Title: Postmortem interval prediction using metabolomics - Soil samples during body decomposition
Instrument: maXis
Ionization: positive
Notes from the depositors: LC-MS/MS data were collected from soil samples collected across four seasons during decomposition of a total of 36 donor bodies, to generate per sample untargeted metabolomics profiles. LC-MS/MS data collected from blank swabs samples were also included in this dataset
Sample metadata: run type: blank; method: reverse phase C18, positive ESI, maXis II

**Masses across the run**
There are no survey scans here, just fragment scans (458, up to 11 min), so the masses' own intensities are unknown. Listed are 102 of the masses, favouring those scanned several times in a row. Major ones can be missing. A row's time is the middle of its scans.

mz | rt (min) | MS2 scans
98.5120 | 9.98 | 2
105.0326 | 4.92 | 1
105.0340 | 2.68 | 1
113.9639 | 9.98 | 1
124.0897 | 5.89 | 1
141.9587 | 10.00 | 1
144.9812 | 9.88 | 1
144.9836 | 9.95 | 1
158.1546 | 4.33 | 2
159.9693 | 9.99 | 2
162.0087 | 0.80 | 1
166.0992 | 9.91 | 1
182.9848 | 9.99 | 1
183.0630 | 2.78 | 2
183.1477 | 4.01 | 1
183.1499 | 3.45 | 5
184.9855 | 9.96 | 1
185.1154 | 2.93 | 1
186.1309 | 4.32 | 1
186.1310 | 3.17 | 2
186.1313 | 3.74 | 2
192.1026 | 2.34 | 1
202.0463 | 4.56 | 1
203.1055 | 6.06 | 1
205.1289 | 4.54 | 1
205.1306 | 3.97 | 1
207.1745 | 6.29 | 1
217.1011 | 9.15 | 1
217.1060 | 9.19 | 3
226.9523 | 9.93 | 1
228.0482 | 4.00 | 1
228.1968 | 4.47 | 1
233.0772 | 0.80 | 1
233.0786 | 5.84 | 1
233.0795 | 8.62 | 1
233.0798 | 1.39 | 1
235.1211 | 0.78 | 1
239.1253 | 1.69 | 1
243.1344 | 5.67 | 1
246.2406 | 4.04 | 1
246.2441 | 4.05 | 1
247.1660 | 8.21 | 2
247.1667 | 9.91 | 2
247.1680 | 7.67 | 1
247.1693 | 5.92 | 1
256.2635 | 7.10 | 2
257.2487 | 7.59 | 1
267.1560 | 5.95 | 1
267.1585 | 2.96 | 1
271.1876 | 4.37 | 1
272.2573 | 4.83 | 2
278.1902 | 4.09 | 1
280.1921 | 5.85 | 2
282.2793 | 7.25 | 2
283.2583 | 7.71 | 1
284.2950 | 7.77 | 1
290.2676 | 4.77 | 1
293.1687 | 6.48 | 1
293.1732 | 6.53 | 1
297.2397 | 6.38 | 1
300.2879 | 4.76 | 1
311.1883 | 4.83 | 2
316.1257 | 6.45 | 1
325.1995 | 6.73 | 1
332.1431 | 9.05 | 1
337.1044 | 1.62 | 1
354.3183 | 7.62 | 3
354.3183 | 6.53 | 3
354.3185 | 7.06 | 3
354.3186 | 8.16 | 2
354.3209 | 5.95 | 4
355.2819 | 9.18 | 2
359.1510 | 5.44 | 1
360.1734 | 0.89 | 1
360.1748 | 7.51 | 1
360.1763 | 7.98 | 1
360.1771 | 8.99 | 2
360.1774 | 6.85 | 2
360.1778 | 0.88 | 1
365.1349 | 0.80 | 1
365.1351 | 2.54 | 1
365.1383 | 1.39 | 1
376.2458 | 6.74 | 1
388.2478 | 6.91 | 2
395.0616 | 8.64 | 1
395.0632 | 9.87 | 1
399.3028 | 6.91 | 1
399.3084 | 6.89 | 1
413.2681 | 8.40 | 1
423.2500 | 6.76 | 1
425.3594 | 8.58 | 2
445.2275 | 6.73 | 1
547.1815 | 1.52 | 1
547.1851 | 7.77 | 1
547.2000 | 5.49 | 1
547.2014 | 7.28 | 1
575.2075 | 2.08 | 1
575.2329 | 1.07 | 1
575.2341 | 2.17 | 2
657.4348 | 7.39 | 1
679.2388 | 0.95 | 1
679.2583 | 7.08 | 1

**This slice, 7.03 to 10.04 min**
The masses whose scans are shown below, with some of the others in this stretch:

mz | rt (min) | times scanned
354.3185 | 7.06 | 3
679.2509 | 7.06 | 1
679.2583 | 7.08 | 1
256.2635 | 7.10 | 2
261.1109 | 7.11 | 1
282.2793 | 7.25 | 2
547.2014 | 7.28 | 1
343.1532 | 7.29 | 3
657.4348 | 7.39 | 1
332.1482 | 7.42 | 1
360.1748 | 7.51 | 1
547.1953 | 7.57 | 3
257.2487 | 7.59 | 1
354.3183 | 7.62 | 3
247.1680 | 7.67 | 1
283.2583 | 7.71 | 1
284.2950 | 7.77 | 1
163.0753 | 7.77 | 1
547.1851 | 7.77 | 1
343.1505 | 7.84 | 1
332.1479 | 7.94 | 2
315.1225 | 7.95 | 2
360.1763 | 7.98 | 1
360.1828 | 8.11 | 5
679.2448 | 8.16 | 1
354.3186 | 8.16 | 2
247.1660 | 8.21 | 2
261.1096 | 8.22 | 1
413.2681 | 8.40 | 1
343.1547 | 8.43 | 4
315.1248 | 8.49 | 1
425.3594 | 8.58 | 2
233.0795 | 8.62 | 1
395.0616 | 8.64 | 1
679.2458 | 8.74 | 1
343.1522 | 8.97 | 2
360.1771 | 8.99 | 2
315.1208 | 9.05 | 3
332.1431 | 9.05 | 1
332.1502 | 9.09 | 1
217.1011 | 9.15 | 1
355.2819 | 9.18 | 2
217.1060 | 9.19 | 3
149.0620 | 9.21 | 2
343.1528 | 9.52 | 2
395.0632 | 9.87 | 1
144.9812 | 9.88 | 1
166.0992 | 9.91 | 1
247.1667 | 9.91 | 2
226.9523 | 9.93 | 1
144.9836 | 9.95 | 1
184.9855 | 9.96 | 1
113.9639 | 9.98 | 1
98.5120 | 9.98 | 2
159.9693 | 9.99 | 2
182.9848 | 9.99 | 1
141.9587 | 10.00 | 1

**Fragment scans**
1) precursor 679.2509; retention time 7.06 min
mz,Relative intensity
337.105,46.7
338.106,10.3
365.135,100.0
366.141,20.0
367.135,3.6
Tentative formulas, best first: C33H43O15+ 0.08.

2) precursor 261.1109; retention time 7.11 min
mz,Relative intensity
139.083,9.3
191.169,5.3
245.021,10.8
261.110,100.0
The ion is C13H18NaO4+. Another ion of the same compound would help confirm this.

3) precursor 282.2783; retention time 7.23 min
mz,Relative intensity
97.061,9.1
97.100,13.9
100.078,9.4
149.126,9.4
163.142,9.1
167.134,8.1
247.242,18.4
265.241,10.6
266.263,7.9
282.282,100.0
C18H36NO+; most likely C18H35NO as [M+H]+. No structure assigned.

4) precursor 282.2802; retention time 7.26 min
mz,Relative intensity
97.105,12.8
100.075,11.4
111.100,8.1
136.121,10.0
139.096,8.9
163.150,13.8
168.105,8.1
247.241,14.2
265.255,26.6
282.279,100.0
Tentative composition C18H36NO+.

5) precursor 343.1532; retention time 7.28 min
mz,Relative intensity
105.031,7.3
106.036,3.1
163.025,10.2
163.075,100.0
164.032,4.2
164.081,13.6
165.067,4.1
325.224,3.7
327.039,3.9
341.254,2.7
Likely Di(propylene glycol) dibenzoate, CC(COCC(C)OC(=O)c1ccccc1)OC(=O)c1ccccc1 (C20H22O5, [M+H]+). This scan alone may not settle the call. Confidence 0.75.
Fragment ions: 163.075 = C10H11O2+
Ranked candidates for C20H22O5 [M+H]+: Di(propylene glycol) dibenzoate, CC(COCC(C)OC(=O)c1ccccc1)OC(=O)c1ccccc1 75%; 2-(2-benzoyloxypropoxy)propyl benzoate, CC(COC(=O)c1ccccc1)OCC(C)OC(=O)c1ccccc1 4%; something else 21%

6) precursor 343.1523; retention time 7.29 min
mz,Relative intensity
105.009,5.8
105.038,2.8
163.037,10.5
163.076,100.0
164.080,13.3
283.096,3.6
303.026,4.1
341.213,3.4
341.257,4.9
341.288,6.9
[M+H]+ of C20H22O5; best candidate, uncertain: Di(propylene glycol) dibenzoate, CC(COCC(C)OC(=O)c1ccccc1)OC(=O)c1ccccc1. Confidence 0.57. Class: Benzene and substituted derivatives. This scan alone may not settle the call.
Fragment ions: 163.076 = C10H11O2+
Ranked candidates for C20H22O5 [M+H]+: Di(propylene glycol) dibenzoate, CC(COCC(C)OC(=O)c1ccccc1)OC(=O)c1ccccc1 57%; 2-(2-benzoyloxypropoxy)propyl benzoate, CC(COC(=O)c1ccccc1)OCC(C)OC(=O)c1ccccc1 10%; 3-(3-benzoyloxypropoxy)propyl benzoate, O=C(OCCCOCCCOC(=O)c1ccccc1)c1ccccc1 9%; 2-(1-benzoyloxypropan-2-yloxy)propyl benzoate, CC(COC(=O)c1ccccc1)OC(C)COC(=O)c1ccccc1 8%; something else 16%

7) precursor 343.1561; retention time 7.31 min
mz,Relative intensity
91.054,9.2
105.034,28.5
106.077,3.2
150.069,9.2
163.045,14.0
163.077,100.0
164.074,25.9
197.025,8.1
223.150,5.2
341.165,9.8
[M+H]+ of C20H22O5; best candidate, uncertain: Di(propylene glycol) dibenzoate, CC(COCC(C)OC(=O)c1ccccc1)OC(=O)c1ccccc1. Confidence 0.55. Class: Benzene and substituted derivatives. This scan alone may not settle the call.
Fragment ions: 91.054 = C7H7+; 105.034 = C7H5O+; 163.077 = C10H11O2+; 223.150 = C17H19+
Ranked candidates for C20H22O5 [M+H]+: Di(propylene glycol) dibenzoate, CC(COCC(C)OC(=O)c1ccccc1)OC(=O)c1ccccc1 55%; 2-(2-benzoyloxypropoxy)propyl benzoate, CC(COC(=O)c1ccccc1)OCC(C)OC(=O)c1ccccc1 9%; 3-(3-benzoyloxypropoxy)propyl benzoate, O=C(OCCCOCCCOC(=O)c1ccccc1)c1ccccc1 8%; 2-(1-benzoyloxypropan-2-yloxy)propyl benzoate, CC(COC(=O)c1ccccc1)OC(C)COC(=O)c1ccccc1 7%; something else 21%

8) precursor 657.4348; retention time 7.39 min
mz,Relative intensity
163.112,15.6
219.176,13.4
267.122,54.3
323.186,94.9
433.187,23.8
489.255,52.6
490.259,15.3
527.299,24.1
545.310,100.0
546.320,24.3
[M+H]+ of C39H60O8; best candidate, uncertain: CC(C)(C)c1cc(CCC(=O)OCC(CO)(CO)COC(=O)CCc2cc(C(C)(C)C)c(O)c(C(C)(C)C)c2)cc(C(C)(C)C)c1O. Confidence 0.57. Class: Benzene and substituted derivatives.
Fragment ions: 163.112 = C11H15O+; 219.176 = C15H23O+; 267.122 = C14H19O5+; 323.186 = C18H27O5+; 433.187 = C23H29O8+; 527.299 = C31H43O7+; 545.310 = C31H45O8+
Ranked candidates for C39H60O8 [M+H]+: CC(C)(C)c1cc(CCC(=O)OCC(CO)(CO)COC(=O)CCc2cc(C(C)(C)C)c(O)c(C(C)(C)C)c2)cc(C(C)(C)C)c1O 57%; CC(C)(C)c1cc(CCC(=O)OCC(C)(COC(=O)CCc2cc(C(C)(C)C)c(O)c(C(C)(C)C)c2)C(O)O)cc(C(C)(C)C)c1O 4%; something else 39%

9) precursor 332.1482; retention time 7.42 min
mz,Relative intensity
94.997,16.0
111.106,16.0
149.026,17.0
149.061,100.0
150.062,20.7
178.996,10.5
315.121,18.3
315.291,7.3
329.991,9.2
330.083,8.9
C18H22NO5+; most likely C18H18O5 as [M+NH4]+. No structure assigned. Confidence 0.89.
Fragment ions: 149.061 = C9H9O2+; 315.121 = C18H19O5+ (loss of NH3)
Ranked candidates for C18H18O5 [M+NH4]+: Diethylene glycol dibenzoate, O=C(OCCOCCOC(=O)c1ccccc1)c1ccccc1 26%; something else 74%

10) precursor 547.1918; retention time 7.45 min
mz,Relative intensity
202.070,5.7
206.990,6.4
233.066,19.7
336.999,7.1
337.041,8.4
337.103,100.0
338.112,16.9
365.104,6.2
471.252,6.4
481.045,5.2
Tentative formulas, best first: C26H31N2O11+ 0.11.

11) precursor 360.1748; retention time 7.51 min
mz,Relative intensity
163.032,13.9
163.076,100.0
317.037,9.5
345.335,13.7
The ion is C20H26NO5+. This scan alone may not settle the call. Confidence 0.94.
Fragment ions: 163.076 = C10H11O2+

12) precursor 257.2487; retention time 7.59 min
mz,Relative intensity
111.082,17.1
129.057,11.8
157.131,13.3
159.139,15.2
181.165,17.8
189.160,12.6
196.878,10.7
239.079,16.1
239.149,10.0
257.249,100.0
Tentative composition C16H33O2+. This scan alone may not settle the call.

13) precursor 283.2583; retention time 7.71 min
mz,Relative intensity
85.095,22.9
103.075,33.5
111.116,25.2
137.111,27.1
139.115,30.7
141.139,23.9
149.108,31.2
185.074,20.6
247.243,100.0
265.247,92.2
Precursor loses H2O to 265.247.

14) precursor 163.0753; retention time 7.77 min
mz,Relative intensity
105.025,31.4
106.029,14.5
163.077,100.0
Tentative composition C10H11O2+. This scan alone may not settle the call.

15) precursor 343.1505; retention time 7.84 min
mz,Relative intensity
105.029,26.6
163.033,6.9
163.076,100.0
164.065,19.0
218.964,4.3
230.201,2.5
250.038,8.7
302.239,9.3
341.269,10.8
Likely Di(propylene glycol) dibenzoate, CC(COCC(C)OC(=O)c1ccccc1)OC(=O)c1ccccc1 (C20H22O5, [M+H]+). This scan alone may not settle the call. Confidence 0.76.
Fragment ions: 163.076 = C10H11O2+
Ranked candidates for C20H22O5 [M+H]+: Di(propylene glycol) dibenzoate, CC(COCC(C)OC(=O)c1ccccc1)OC(=O)c1ccccc1 76%; 2-(2-benzoyloxypropoxy)propyl benzoate, CC(COC(=O)c1ccccc1)OCC(C)OC(=O)c1ccccc1 4%; something else 20%

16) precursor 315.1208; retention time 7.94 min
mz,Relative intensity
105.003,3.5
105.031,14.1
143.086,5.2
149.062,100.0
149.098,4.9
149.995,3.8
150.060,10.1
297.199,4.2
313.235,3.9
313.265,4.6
The ion is C18H19O5+. This scan alone may not settle the call. Some main peaks are unassigned, so the spectrum may be mixed.

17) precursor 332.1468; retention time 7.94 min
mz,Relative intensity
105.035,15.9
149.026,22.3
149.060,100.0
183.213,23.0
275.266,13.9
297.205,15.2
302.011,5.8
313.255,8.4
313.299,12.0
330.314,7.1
The ion is C18H22NO5+. This scan alone may not settle the call. Confidence 0.94.
Fragment ions: 105.035 = C7H5O+; 149.060 = C9H9O2+

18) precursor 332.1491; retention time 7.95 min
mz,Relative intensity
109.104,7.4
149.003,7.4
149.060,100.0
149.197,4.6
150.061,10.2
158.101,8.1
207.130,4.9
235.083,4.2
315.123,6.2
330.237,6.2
Tentative composition C18H22NO5+. Confidence 0.77.
Fragment ions: 149.060 = C9H9O2+; 315.123 = C18H19O5+ (loss of NH3)
Ranked candidates for C18H18O5 [M+NH4]+: Diethylene glycol dibenzoate, O=C(OCCOCCOC(=O)c1ccccc1)c1ccccc1 36%; something else 64%

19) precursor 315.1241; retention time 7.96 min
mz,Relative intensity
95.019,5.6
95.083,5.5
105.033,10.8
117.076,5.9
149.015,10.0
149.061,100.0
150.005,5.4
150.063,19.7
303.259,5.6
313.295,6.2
Likely Diethylene glycol dibenzoate, O=C(OCCOCCOC(=O)c1ccccc1)c1ccccc1 (C18H18O5, [M+H]+). Confidence 0.85.
Fragment ions: 105.033 = C7H5O+ benzoyl; 149.061 = C9H9O2+
Ranked candidates for C18H18O5 [M+H]+: Diethylene glycol dibenzoate, O=C(OCCOCCOC(=O)c1ccccc1)c1ccccc1 85%; something else 15%

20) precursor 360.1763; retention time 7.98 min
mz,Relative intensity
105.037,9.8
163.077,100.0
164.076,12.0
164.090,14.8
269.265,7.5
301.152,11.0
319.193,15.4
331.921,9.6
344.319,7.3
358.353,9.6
[M+NH4]+ of C20H22O5; best candidate, uncertain: Di(propylene glycol) dibenzoate, CC(COCC(C)OC(=O)c1ccccc1)OC(=O)c1ccccc1. Confidence 0.56. Class: Benzene and substituted derivatives. This scan alone may not settle the call.
Fragment ions: 163.077 = C10H11O2+; 164.090 = C6H14NO4+
Ranked candidates for C20H22O5 [M+NH4]+: Di(propylene glycol) dibenzoate, CC(COCC(C)OC(=O)c1ccccc1)OC(=O)c1ccccc1 56%; 2-(2-benzoyloxypropoxy)propyl benzoate, CC(COC(=O)c1ccccc1)OCC(C)OC(=O)c1ccccc1 10%; 2-(1-benzoyloxypropan-2-yloxy)propyl benzoate, CC(COC(=O)c1ccccc1)OC(C)COC(=O)c1ccccc1 5%; 3-(3-benzoyloxypropoxy)propyl benzoate, O=C(OCCCOCCCOC(=O)c1ccccc1)c1ccccc1 4%; something else 25%

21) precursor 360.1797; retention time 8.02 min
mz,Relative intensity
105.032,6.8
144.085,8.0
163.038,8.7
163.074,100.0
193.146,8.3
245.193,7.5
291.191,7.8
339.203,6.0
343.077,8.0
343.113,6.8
[M+NH4]+ of C20H22O5; best candidate, uncertain: Di(propylene glycol) dibenzoate, CC(COCC(C)OC(=O)c1ccccc1)OC(=O)c1ccccc1. Confidence 0.56. Class: Benzene and substituted derivatives. This scan alone may not settle the call.
Fragment ions: 105.032 = C7H5O+; 163.038 = C9H7O3+; 163.074 = C10H11O2+; 245.193 = C17H25O+
Ranked candidates for C20H22O5 [M+NH4]+: Di(propylene glycol) dibenzoate, CC(COCC(C)OC(=O)c1ccccc1)OC(=O)c1ccccc1 56%; 2-(2-benzoyloxypropoxy)propyl benzoate, CC(COC(=O)c1ccccc1)OCC(C)OC(=O)c1ccccc1 10%; 2-(1-benzoyloxypropan-2-yloxy)propyl benzoate, CC(COC(=O)c1ccccc1)OC(C)COC(=O)c1ccccc1 5%; 3-(3-benzoyloxypropoxy)propyl benzoate, O=C(OCCCOCCCOC(=O)c1ccccc1)c1ccccc1 4%; something else 25%

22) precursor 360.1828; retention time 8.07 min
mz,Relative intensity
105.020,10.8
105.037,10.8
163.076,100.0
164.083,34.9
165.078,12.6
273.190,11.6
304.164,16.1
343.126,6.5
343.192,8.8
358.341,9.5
[M+NH4]+ of C20H22O5; a weak lead is Di(propylene glycol) dibenzoate, CC(COCC(C)OC(=O)c1ccccc1)OC(=O)c1ccccc1 or something close to it. This scan alone may not settle the call. Confidence 0.53.
Fragment ions: 163.076 = C10H11O2+
Ranked candidates for C20H22O5 [M+NH4]+: Di(propylene glycol) dibenzoate, CC(COCC(C)OC(=O)c1ccccc1)OC(=O)c1ccccc1 16%; 3-(3-benzoyloxypropoxy)propyl benzoate, O=C(OCCCOCCCOC(=O)c1ccccc1)c1ccccc1 6%; 2-(2-benzoyloxypropoxy)propyl benzoate, CC(COC(=O)c1ccccc1)OCC(C)OC(=O)c1ccccc1 5%; 2-(1-benzoyloxypropan-2-yloxy)propyl benzoate, CC(COC(=O)c1ccccc1)OC(C)COC(=O)c1ccccc1 4%; something else 69%

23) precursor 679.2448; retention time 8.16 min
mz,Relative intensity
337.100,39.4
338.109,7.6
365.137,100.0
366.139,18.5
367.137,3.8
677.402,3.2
Tentative formulas, best first: C29H43O18+ 0.23.

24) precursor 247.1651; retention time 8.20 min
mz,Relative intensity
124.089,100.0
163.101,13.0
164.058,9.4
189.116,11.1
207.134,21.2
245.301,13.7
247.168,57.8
Tentative composition C12H19N6+. This scan alone may not settle the call. Some main peaks are unassigned, so the spectrum may be mixed.

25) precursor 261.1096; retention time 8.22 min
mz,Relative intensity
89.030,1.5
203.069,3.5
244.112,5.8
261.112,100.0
Tentative composition C13H18NaO4+. Another ion of the same compound would help confirm this.

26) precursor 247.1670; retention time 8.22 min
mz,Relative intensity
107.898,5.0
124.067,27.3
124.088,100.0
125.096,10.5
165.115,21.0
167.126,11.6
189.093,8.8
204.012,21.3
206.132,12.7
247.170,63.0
Possibly a dimer of the ion at 124.088. Tentative formulas, best first: C16H23O2+ 0.36.

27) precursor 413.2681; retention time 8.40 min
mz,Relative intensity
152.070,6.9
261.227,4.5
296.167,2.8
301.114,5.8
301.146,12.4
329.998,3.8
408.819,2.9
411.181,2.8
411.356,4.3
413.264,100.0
Tentative composition C24H38NaO4+. This scan alone may not settle the call.

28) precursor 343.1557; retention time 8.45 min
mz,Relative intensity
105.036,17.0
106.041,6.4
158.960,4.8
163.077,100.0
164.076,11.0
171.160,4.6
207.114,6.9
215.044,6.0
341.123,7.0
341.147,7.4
Likely Di(propylene glycol) dibenzoate, CC(COCC(C)OC(=O)c1ccccc1)OC(=O)c1ccccc1 (C20H22O5, [M+H]+). This scan alone may not settle the call. Confidence 0.76.
Fragment ions: 163.077 = C10H11O2+; 207.114 = C16H15+
Ranked candidates for C20H22O5 [M+H]+: Di(propylene glycol) dibenzoate, CC(COCC(C)OC(=O)c1ccccc1)OC(=O)c1ccccc1 76%; something else 24%

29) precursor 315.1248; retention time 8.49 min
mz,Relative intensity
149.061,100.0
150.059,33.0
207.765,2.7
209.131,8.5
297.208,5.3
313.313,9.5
Likely Diethylene glycol dibenzoate, O=C(OCCOCCOC(=O)c1ccccc1)c1ccccc1 (C18H18O5, [M+H]+). This scan alone may not settle the call. Confidence 0.86.
Fragment ions: 149.061 = C9H9O2+; 209.131 = C16H17+
Ranked candidates for C18H18O5 [M+H]+: Diethylene glycol dibenzoate, O=C(OCCOCCOC(=O)c1ccccc1)c1ccccc1 86%; something else 14%

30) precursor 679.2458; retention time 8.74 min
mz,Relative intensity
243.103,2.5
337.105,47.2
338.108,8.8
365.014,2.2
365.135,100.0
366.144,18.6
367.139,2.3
Tentative formulas, best first: C29H43O18+ 0.17.

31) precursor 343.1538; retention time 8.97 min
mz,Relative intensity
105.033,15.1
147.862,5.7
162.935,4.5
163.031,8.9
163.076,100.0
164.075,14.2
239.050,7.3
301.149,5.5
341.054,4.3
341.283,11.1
[M+H]+ of C20H22O5; best candidate, uncertain: Di(propylene glycol) dibenzoate, CC(COCC(C)OC(=O)c1ccccc1)OC(=O)c1ccccc1. Confidence 0.57. Class: Benzene and substituted derivatives. This scan alone may not settle the call.
Fragment ions: 105.033 = C7H5O+; 163.076 = C10H11O2+
Ranked candidates for C20H22O5 [M+H]+: Di(propylene glycol) dibenzoate, CC(COCC(C)OC(=O)c1ccccc1)OC(=O)c1ccccc1 57%; 2-(2-benzoyloxypropoxy)propyl benzoate, CC(COC(=O)c1ccccc1)OCC(C)OC(=O)c1ccccc1 10%; 3-(3-benzoyloxypropoxy)propyl benzoate, O=C(OCCCOCCCOC(=O)c1ccccc1)c1ccccc1 9%; 2-(1-benzoyloxypropan-2-yloxy)propyl benzoate, CC(COC(=O)c1ccccc1)OC(C)COC(=O)c1ccccc1 8%; something else 16%

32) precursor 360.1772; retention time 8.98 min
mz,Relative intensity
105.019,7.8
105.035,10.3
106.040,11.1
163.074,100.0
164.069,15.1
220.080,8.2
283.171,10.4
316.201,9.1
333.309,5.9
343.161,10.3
[M+NH4]+ of C20H22O5; best candidate, uncertain: Di(propylene glycol) dibenzoate, CC(COCC(C)OC(=O)c1ccccc1)OC(=O)c1ccccc1. This scan alone may not settle the call. Confidence 0.56.
Fragment ions: 105.019 = C3H5O4+; 105.035 = C7H5O+; 163.074 = C10H11O2+; 164.069 = C9H10NO2+; 283.171 = C19H23O2+ (loss of CH3NO3)
Ranked candidates for C20H22O5 [M+NH4]+: Di(propylene glycol) dibenzoate, CC(COCC(C)OC(=O)c1ccccc1)OC(=O)c1ccccc1 56%; 2-(2-benzoyloxypropoxy)propyl benzoate, CC(COC(=O)c1ccccc1)OCC(C)OC(=O)c1ccccc1 10%; 2-(1-benzoyloxypropan-2-yloxy)propyl benzoate, CC(COC(=O)c1ccccc1)OC(C)COC(=O)c1ccccc1 5%; 3-(3-benzoyloxypropoxy)propyl benzoate, O=C(OCCCOCCCOC(=O)c1ccccc1)c1ccccc1 4%; something else 25%

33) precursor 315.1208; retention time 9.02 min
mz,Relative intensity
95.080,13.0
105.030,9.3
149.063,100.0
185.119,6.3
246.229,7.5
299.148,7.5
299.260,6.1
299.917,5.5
The ion is C18H19O5+. This scan alone may not settle the call. Some main peaks are unassigned, so the spectrum may be mixed.

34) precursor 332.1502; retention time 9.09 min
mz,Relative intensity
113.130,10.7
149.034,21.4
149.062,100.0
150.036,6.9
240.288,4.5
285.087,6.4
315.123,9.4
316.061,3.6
Tentative composition C18H22NO5+. This scan alone may not settle the call. Confidence 0.90.
Fragment ions: 149.062 = C9H9O2+; 315.123 = C18H19O5+ (loss of NH3)

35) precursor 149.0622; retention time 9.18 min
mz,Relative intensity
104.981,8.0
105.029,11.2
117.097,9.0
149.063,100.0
Tentative composition C6H13O2S+.

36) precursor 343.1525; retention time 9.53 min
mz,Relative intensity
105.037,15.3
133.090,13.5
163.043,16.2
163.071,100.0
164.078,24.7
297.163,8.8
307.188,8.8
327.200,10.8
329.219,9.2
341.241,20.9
The ion is C20H23O5+. This scan alone may not settle the call. Some main peaks are unassigned, so the spectrum may be mixed.

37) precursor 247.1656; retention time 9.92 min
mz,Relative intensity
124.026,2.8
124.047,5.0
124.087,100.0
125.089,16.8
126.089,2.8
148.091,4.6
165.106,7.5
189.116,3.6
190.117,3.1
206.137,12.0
Possibly a dimer of the ion at 124.087. Tentative formulas, best first: C11H23N2O4+ 0.27; C16H23O2+ 0.13. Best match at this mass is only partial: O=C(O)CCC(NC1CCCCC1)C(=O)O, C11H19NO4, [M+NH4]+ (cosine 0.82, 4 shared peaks).

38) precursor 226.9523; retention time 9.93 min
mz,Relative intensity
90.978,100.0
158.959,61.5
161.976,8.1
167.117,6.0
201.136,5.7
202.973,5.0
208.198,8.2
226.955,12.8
Likely salt cluster ion. Confidence 0.80.

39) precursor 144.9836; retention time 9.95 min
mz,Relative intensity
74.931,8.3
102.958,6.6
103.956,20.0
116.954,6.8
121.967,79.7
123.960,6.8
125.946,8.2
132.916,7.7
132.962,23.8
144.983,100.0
Tentative composition C5H2N2NaS+. This scan alone may not settle the call. Some main peaks are unassigned, so the spectrum may be mixed.

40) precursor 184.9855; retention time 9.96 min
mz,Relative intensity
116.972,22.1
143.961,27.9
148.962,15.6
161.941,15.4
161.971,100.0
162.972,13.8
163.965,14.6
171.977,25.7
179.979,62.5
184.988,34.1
Likely inorganic or metal-containing ion. This scan alone may not settle the call. Confidence 0.78.

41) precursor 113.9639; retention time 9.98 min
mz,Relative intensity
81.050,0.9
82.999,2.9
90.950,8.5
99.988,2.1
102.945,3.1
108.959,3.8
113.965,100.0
Likely inorganic or metal-containing ion. Confidence 0.80.

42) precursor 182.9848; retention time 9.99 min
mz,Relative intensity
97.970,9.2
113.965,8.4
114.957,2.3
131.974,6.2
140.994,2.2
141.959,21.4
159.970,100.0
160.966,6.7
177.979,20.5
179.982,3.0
Likely inorganic or metal-containing ion. Confidence 0.80.

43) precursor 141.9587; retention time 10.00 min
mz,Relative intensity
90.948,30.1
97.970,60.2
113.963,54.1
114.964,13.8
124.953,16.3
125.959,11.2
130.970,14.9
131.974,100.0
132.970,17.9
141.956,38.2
Likely inorganic or metal-containing ion. Confidence 0.80.

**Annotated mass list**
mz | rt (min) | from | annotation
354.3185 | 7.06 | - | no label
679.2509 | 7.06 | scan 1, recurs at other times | no label (perhaps background, or a peak's tail)
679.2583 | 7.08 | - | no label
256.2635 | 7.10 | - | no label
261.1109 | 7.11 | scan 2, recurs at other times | probably C13H18NaO4+ (perhaps background, or a peak's tail)
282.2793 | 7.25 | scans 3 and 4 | probably C18H35NO [M+H]+
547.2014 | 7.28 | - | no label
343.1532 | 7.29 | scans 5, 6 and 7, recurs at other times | likely Di(propylene glycol) dibenzoate, C20H22O5 [M+H]+, usually a lab contaminant (perhaps background, or a peak's tail)
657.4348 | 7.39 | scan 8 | tentatively CC(C)(C)c1cc(CCC(=O)OCC(CO)(CO)COC(=O)CCc2cc(C(C)(C)C)c(O)c(C(C)(C)C)c2)cc(C(C)(C)C)c1O, C39H60O8 [M+H]+, usually a lab contaminant
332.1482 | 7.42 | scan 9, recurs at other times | probably C18H18O5 [M+NH4]+ (perhaps background, or a peak's tail)
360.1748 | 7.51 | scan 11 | probably C20H26NO5+
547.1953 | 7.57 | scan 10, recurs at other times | no label (perhaps background, or a peak's tail)
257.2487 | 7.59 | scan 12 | tentatively C16H33O2+
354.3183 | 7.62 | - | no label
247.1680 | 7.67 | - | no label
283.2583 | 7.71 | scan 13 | no label
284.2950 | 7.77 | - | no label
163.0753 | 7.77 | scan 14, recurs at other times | tentatively C10H11O2+ (perhaps background, or a peak's tail)
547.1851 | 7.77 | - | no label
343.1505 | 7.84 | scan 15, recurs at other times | likely Di(propylene glycol) dibenzoate, C20H22O5 [M+H]+, usually a lab contaminant (perhaps background, or a peak's tail)
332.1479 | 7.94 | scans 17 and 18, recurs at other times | probably C18H22NO5+ (perhaps background, or a peak's tail)
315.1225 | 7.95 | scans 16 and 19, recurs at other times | likely Diethylene glycol dibenzoate, C18H18O5 [M+H]+, usually a lab contaminant (perhaps background, or a peak's tail)
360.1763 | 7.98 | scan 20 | tentatively Di(propylene glycol) dibenzoate, C20H22O5 [M+NH4]+, usually a lab contaminant
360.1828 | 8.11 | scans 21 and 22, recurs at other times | tentatively Di(propylene glycol) dibenzoate, C20H22O5 [M+NH4]+, usually a lab contaminant (perhaps background, or a peak's tail)
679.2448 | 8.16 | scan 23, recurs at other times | no label (perhaps background, or a peak's tail)
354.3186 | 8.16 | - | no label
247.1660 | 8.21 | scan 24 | tentatively C12H19N6+ (the spectrum may be mixed)
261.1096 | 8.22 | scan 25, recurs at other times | tentatively C13H18NaO4+ (perhaps background, or a peak's tail)
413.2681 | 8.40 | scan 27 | tentatively C24H38NaO4+
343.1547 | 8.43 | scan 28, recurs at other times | likely Di(propylene glycol) dibenzoate, C20H22O5 [M+H]+, usually a lab contaminant (perhaps background, or a peak's tail)
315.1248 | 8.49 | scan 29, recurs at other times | likely Diethylene glycol dibenzoate, C18H18O5 [M+H]+, usually a lab contaminant (perhaps background, or a peak's tail)
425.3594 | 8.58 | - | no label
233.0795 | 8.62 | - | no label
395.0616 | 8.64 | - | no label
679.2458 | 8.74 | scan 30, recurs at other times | no label (perhaps background, or a peak's tail)
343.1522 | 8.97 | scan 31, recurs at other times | tentatively Di(propylene glycol) dibenzoate, C20H22O5 [M+H]+, usually a lab contaminant (perhaps background, or a peak's tail)
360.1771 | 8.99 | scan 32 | tentatively Di(propylene glycol) dibenzoate, C20H22O5 [M+NH4]+, usually a lab contaminant
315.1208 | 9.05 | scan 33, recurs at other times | probably C18H19O5+ (the spectrum may be mixed) (perhaps background, or a peak's tail)
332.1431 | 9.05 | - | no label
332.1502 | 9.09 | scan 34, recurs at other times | tentatively C18H22NO5+ (perhaps background, or a peak's tail)
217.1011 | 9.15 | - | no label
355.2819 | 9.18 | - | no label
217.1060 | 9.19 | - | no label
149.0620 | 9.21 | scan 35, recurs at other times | tentatively C6H13O2S+ (perhaps background, or a peak's tail)
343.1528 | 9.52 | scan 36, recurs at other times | probably C20H23O5+ (the spectrum may be mixed) (perhaps background, or a peak's tail)
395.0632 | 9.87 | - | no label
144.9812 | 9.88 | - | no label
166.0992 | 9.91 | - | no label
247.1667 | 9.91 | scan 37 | no label
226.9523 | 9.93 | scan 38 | probably a salt cluster ion
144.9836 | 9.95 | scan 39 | tentatively C5H2N2NaS+ (the spectrum may be mixed)
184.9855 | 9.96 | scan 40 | probably an inorganic or metal-containing ion
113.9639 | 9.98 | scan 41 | probably an inorganic or metal-containing ion
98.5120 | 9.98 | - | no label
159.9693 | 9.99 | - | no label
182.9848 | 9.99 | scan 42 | probably an inorganic or metal-containing ion
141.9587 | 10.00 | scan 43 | probably an inorganic or metal-containing ion